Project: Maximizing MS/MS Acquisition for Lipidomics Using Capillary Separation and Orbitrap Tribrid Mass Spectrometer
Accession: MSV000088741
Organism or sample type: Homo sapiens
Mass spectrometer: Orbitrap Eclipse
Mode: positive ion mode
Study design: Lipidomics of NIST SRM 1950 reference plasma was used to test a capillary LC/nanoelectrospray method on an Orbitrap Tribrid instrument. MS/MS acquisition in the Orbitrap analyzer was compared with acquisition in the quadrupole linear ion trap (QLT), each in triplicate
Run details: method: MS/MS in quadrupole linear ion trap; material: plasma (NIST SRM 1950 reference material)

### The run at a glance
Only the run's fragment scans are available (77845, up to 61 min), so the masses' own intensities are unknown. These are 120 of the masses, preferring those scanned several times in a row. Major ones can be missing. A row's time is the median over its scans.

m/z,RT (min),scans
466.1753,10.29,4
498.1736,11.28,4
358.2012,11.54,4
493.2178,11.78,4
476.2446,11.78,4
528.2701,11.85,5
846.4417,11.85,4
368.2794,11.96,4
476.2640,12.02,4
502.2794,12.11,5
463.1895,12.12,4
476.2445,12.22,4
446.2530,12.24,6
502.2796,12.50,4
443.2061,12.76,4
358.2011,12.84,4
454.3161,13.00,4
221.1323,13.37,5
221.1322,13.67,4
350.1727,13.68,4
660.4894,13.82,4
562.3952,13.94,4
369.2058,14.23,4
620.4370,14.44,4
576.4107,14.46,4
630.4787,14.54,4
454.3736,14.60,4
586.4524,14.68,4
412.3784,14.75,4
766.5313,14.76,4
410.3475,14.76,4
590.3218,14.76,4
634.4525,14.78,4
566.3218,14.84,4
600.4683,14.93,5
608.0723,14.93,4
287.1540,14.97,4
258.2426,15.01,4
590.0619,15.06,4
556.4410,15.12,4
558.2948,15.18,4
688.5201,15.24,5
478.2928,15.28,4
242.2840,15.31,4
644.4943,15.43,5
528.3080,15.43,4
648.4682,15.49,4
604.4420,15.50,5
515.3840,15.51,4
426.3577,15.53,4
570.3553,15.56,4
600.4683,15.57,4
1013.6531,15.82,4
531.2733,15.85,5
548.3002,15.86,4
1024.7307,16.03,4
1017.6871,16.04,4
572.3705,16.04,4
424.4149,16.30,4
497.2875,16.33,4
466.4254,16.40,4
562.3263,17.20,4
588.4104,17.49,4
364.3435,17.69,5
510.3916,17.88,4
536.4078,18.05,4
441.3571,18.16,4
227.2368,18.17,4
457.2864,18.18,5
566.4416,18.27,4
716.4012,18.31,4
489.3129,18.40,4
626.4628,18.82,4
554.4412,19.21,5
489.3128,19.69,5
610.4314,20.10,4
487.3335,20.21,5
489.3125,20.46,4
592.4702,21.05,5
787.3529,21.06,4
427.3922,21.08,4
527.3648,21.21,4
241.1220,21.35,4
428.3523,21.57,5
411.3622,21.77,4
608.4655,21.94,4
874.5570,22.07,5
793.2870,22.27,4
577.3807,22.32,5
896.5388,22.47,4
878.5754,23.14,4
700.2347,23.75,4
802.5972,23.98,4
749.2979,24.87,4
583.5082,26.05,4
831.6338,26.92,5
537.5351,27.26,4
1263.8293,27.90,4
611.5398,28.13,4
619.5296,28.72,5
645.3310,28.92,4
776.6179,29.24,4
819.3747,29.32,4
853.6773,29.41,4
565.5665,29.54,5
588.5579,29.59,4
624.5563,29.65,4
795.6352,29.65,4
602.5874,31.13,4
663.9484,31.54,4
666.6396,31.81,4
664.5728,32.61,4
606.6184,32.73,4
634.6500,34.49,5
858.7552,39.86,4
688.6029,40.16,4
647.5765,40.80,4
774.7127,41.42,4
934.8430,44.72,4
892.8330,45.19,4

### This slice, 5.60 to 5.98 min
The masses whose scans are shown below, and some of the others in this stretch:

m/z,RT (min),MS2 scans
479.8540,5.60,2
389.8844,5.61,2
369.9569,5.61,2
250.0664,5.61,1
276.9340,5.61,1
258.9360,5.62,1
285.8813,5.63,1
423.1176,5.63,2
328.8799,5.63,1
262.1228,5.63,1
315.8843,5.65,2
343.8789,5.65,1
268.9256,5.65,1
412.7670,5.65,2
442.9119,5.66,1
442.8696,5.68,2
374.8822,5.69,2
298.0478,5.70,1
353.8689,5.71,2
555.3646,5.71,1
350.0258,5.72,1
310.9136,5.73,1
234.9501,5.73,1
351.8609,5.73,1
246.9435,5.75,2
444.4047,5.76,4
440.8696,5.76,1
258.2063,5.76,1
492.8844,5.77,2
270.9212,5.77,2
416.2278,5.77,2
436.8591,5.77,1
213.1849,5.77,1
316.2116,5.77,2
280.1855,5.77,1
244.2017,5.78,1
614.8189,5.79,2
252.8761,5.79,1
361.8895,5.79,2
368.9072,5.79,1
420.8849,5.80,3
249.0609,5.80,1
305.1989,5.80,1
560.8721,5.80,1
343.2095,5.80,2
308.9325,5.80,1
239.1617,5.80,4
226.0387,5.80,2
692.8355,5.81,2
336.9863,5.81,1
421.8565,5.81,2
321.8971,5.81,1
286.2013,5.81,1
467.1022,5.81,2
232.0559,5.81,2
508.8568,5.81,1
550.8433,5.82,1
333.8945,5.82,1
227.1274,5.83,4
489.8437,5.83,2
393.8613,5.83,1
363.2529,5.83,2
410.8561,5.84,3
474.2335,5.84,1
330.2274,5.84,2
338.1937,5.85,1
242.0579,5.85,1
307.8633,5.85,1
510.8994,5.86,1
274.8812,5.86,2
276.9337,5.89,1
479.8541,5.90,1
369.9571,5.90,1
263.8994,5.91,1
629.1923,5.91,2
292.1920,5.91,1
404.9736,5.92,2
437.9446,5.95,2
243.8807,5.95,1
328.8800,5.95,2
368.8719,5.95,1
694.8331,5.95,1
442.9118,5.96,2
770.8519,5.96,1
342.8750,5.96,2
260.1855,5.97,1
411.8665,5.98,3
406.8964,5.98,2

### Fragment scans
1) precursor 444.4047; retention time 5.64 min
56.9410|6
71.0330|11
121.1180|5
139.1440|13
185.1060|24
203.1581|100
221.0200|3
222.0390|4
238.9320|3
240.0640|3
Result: Ion formula C26H54NO4+; adduct and structure open. A better scan would help confirm this. Some main peaks are unassigned, so the spectrum may be mixed.

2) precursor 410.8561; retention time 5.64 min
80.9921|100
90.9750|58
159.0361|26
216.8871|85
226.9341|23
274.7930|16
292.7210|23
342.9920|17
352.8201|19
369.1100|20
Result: Likely inorganic or metal-containing ion.

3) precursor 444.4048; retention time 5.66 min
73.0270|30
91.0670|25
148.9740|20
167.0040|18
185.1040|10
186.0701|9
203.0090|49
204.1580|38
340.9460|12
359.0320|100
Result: Best ion formula, uncertain: C26H54NO4+. Some main peaks are unassigned, so the spectrum may be mixed.

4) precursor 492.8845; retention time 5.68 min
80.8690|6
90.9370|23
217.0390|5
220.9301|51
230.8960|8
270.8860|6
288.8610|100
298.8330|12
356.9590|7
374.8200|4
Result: Likely inorganic or metal-containing ion.

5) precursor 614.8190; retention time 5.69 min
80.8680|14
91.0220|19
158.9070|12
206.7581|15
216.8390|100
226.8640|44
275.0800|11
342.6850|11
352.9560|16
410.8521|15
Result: Likely inorganic or metal-containing ion.

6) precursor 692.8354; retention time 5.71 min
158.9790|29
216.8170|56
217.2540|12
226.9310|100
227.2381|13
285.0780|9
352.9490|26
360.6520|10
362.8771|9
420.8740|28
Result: Likely inorganic or metal-containing ion.

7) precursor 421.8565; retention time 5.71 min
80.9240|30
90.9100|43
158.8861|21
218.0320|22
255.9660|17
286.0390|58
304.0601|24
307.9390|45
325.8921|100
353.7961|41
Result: Likely inorganic or metal-containing ion.

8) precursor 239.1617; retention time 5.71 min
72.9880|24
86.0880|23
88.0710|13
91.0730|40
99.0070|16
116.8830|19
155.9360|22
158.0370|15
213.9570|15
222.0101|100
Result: Not annotated.

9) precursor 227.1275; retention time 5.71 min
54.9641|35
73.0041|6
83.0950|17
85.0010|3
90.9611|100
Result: Ion formula C12H19O4+; adduct and structure open. A better scan would help confirm this. Some main peaks are unassigned, so the spectrum may be mixed.

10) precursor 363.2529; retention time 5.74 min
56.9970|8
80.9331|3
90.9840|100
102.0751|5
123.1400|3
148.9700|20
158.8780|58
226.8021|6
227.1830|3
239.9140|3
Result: Best ion formula, uncertain: C22H35O4+. A better scan would help confirm this. Some main peaks are unassigned, so the spectrum may be mixed.

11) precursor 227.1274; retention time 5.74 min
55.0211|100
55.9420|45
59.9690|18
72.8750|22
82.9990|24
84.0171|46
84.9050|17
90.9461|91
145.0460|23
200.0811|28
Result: Best ion formula, uncertain: C12H19O4+. A better scan would help confirm this. Some main peaks are unassigned, so the spectrum may be mixed.

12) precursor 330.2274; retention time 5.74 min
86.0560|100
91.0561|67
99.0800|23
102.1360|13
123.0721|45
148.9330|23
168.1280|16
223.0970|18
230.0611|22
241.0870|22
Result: Best ion formula, uncertain: C17H32NO5+. Some main peaks are unassigned, so the spectrum may be mixed.

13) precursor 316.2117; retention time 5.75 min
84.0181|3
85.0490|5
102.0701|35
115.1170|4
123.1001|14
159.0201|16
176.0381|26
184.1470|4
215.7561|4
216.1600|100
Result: Ion formula C16H30NO5+; adduct and structure open. A better scan would help confirm this.

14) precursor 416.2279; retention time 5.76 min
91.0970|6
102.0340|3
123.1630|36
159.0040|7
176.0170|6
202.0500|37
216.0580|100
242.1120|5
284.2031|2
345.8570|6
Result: Best ion formula, uncertain: C20H34NO8+. A better scan would help confirm this.

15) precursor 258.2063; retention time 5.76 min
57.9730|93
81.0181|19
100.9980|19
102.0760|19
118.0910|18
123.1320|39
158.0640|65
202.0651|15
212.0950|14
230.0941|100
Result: Best ion formula, uncertain: C14H28NO3+. Some main peaks are unassigned, so the spectrum may be mixed.

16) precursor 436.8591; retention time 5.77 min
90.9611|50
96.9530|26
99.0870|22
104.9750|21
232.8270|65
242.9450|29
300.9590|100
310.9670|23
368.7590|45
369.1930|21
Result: Likely inorganic or metal-containing ion.

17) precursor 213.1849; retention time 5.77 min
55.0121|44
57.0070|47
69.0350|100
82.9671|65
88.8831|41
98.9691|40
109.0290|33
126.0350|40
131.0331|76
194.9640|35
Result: Best ion formula, uncertain: C13H25O2+. Some main peaks are unassigned, so the spectrum may be mixed.

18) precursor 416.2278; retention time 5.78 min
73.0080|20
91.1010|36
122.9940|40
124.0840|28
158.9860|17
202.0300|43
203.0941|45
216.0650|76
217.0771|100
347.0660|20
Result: Best ion formula, uncertain: C20H34NO8+. A better scan would help confirm this. Some main peaks are unassigned, so the spectrum may be mixed.

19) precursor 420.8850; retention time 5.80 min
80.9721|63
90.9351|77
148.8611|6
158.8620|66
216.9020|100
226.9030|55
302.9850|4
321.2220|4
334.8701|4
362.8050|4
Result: Likely inorganic or metal-containing ion.

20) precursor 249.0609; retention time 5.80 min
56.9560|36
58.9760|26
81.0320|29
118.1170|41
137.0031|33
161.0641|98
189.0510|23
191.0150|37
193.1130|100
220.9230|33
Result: Not annotated.

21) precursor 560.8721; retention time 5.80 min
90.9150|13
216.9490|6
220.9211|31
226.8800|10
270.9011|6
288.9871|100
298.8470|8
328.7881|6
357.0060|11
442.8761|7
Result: Likely inorganic or metal-containing ion.

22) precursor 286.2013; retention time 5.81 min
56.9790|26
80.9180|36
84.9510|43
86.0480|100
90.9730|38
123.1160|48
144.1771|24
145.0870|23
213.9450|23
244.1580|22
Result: Best ion formula, uncertain: C15H28NO4+. Some main peaks are unassigned, so the spectrum may be mixed.

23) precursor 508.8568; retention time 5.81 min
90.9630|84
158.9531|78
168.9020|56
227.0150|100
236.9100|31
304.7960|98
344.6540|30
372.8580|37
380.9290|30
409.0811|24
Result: Likely inorganic or metal-containing ion.

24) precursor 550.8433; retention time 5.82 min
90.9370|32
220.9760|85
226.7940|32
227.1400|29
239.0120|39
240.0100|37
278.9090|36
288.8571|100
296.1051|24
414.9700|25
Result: Likely inorganic or metal-containing ion.

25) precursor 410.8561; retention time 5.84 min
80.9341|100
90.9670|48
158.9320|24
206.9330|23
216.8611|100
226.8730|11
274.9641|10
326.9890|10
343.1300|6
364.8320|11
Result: Likely inorganic or metal-containing ion.

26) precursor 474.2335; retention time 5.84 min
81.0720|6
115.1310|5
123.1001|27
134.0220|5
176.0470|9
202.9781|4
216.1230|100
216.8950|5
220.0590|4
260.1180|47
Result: Best ion formula, uncertain: C22H36NO10+.
Fragment ions:
260.1180 C19H16O+•
220.0590 C11H10NO4+
216.1230 C10H18NO4+

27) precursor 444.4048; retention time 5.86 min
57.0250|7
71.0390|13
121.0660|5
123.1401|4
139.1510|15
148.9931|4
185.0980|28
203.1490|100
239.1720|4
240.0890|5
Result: Best ion formula, uncertain: C26H54NO4+. Some main peaks are unassigned, so the spectrum may be mixed.

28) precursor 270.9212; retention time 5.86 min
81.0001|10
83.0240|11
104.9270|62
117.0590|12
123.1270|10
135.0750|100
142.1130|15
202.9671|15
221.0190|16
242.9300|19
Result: No confident match or formula.

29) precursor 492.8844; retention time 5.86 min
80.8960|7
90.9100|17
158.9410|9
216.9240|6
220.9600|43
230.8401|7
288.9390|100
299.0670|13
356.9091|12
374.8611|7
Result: Likely inorganic or metal-containing ion.

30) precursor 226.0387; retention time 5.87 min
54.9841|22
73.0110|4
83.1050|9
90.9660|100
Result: Best ion formula, uncertain: C7H16NOS3+.
Fragment ions:
90.9660 C2H3S2+

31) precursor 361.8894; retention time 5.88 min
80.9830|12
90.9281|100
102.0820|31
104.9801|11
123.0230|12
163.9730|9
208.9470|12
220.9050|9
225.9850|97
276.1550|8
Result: Likely inorganic or metal-containing ion.

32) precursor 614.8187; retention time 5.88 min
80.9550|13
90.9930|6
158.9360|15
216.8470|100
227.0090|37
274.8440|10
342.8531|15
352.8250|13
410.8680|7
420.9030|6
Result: Likely inorganic or metal-containing ion.

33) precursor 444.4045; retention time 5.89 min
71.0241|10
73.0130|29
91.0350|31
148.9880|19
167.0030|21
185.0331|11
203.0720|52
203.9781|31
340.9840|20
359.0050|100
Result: Best ion formula, uncertain: C26H54NO4+. Some main peaks are unassigned, so the spectrum may be mixed.

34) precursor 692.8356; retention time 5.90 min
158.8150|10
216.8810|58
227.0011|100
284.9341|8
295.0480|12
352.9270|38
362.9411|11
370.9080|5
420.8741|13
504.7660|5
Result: Likely inorganic or metal-containing ion.

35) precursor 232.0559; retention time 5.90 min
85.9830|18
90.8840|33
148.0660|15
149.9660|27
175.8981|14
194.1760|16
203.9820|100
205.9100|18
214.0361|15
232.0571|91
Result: Unassigned.

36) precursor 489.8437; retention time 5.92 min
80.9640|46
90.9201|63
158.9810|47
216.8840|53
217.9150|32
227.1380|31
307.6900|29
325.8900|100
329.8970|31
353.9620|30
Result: Likely inorganic or metal-containing ion.

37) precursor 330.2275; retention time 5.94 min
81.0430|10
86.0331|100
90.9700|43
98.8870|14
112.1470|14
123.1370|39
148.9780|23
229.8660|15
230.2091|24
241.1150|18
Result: Best ion formula, uncertain: C17H32NO5+. Some main peaks are unassigned, so the spectrum may be mixed.

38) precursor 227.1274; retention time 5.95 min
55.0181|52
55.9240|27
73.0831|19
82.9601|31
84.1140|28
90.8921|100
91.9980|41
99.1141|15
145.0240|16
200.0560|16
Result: Best ion formula, uncertain: C12H19O4+. A better scan would help confirm this. Some main peaks are unassigned, so the spectrum may be mixed.

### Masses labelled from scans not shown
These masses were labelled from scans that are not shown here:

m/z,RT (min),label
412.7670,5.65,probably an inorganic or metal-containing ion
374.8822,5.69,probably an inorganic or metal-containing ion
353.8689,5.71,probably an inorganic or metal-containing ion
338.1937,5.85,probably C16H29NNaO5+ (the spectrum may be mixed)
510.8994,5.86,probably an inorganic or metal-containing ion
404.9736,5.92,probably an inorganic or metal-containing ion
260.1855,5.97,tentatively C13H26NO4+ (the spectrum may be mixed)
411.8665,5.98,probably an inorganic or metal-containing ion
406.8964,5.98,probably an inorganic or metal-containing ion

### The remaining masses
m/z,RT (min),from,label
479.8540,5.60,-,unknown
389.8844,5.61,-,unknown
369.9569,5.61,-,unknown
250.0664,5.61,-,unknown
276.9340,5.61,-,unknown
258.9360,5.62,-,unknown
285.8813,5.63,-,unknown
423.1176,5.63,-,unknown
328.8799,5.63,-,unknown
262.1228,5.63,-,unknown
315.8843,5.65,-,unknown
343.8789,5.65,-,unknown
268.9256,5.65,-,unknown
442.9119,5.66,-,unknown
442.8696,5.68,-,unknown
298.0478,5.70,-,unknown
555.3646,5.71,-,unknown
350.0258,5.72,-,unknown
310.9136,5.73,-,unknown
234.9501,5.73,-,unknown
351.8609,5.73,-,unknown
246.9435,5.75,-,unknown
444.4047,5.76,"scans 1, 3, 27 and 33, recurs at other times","probably C26H54NO4+ (the spectrum may be mixed) (perhaps background, or a peak's tail)"
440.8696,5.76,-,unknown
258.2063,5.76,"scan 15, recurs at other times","tentatively C14H28NO3+ (the spectrum may be mixed) (perhaps background, or a peak's tail)"
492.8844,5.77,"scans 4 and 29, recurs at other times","probably an inorganic or metal-containing ion (perhaps background, or a peak's tail)"
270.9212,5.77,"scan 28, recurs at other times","unknown (perhaps background, or a peak's tail)"
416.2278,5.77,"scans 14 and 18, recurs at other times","tentatively C20H34NO8+ (perhaps background, or a peak's tail)"
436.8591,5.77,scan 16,probably an inorganic or metal-containing ion
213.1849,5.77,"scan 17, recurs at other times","tentatively C13H25O2+ (the spectrum may be mixed) (perhaps background, or a peak's tail)"
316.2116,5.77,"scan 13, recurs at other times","probably C16H30NO5+ (perhaps background, or a peak's tail)"
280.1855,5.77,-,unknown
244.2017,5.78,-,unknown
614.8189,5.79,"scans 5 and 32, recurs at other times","probably an inorganic or metal-containing ion (perhaps background, or a peak's tail)"
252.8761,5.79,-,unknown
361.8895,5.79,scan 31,probably an inorganic or metal-containing ion
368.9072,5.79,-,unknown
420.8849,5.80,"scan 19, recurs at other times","probably an inorganic or metal-containing ion (perhaps background, or a peak's tail)"
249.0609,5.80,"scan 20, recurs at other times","unknown (perhaps background, or a peak's tail)"
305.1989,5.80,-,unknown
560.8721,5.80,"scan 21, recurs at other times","probably an inorganic or metal-containing ion (perhaps background, or a peak's tail)"
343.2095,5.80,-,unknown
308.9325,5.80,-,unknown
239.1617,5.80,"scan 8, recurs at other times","unknown (perhaps background, or a peak's tail)"
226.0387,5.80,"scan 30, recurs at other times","tentatively C7H16NOS3+ (perhaps background, or a peak's tail)"
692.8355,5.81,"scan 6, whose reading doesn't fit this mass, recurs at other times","unknown (perhaps background, or a peak's tail)"
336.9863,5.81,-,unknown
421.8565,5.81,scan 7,probably an inorganic or metal-containing ion
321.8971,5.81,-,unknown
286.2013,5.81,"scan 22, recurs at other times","tentatively C15H28NO4+ (the spectrum may be mixed) (perhaps background, or a peak's tail)"
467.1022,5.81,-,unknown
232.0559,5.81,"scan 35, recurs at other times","unknown (perhaps background, or a peak's tail)"
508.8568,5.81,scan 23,probably an inorganic or metal-containing ion
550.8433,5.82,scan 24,probably an inorganic or metal-containing ion
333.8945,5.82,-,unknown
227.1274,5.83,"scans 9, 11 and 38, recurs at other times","probably C12H19O4+ (the spectrum may be mixed) (perhaps background, or a peak's tail)"
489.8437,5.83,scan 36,probably an inorganic or metal-containing ion
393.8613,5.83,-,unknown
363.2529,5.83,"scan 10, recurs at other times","tentatively C22H35O4+ (the spectrum may be mixed) (perhaps background, or a peak's tail)"
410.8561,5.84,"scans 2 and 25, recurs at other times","probably an inorganic or metal-containing ion (perhaps background, or a peak's tail)"
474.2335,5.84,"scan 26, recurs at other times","tentatively C22H36NO10+ (perhaps background, or a peak's tail)"
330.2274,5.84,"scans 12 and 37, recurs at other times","tentatively C17H32NO5+ (the spectrum may be mixed) (perhaps background, or a peak's tail)"
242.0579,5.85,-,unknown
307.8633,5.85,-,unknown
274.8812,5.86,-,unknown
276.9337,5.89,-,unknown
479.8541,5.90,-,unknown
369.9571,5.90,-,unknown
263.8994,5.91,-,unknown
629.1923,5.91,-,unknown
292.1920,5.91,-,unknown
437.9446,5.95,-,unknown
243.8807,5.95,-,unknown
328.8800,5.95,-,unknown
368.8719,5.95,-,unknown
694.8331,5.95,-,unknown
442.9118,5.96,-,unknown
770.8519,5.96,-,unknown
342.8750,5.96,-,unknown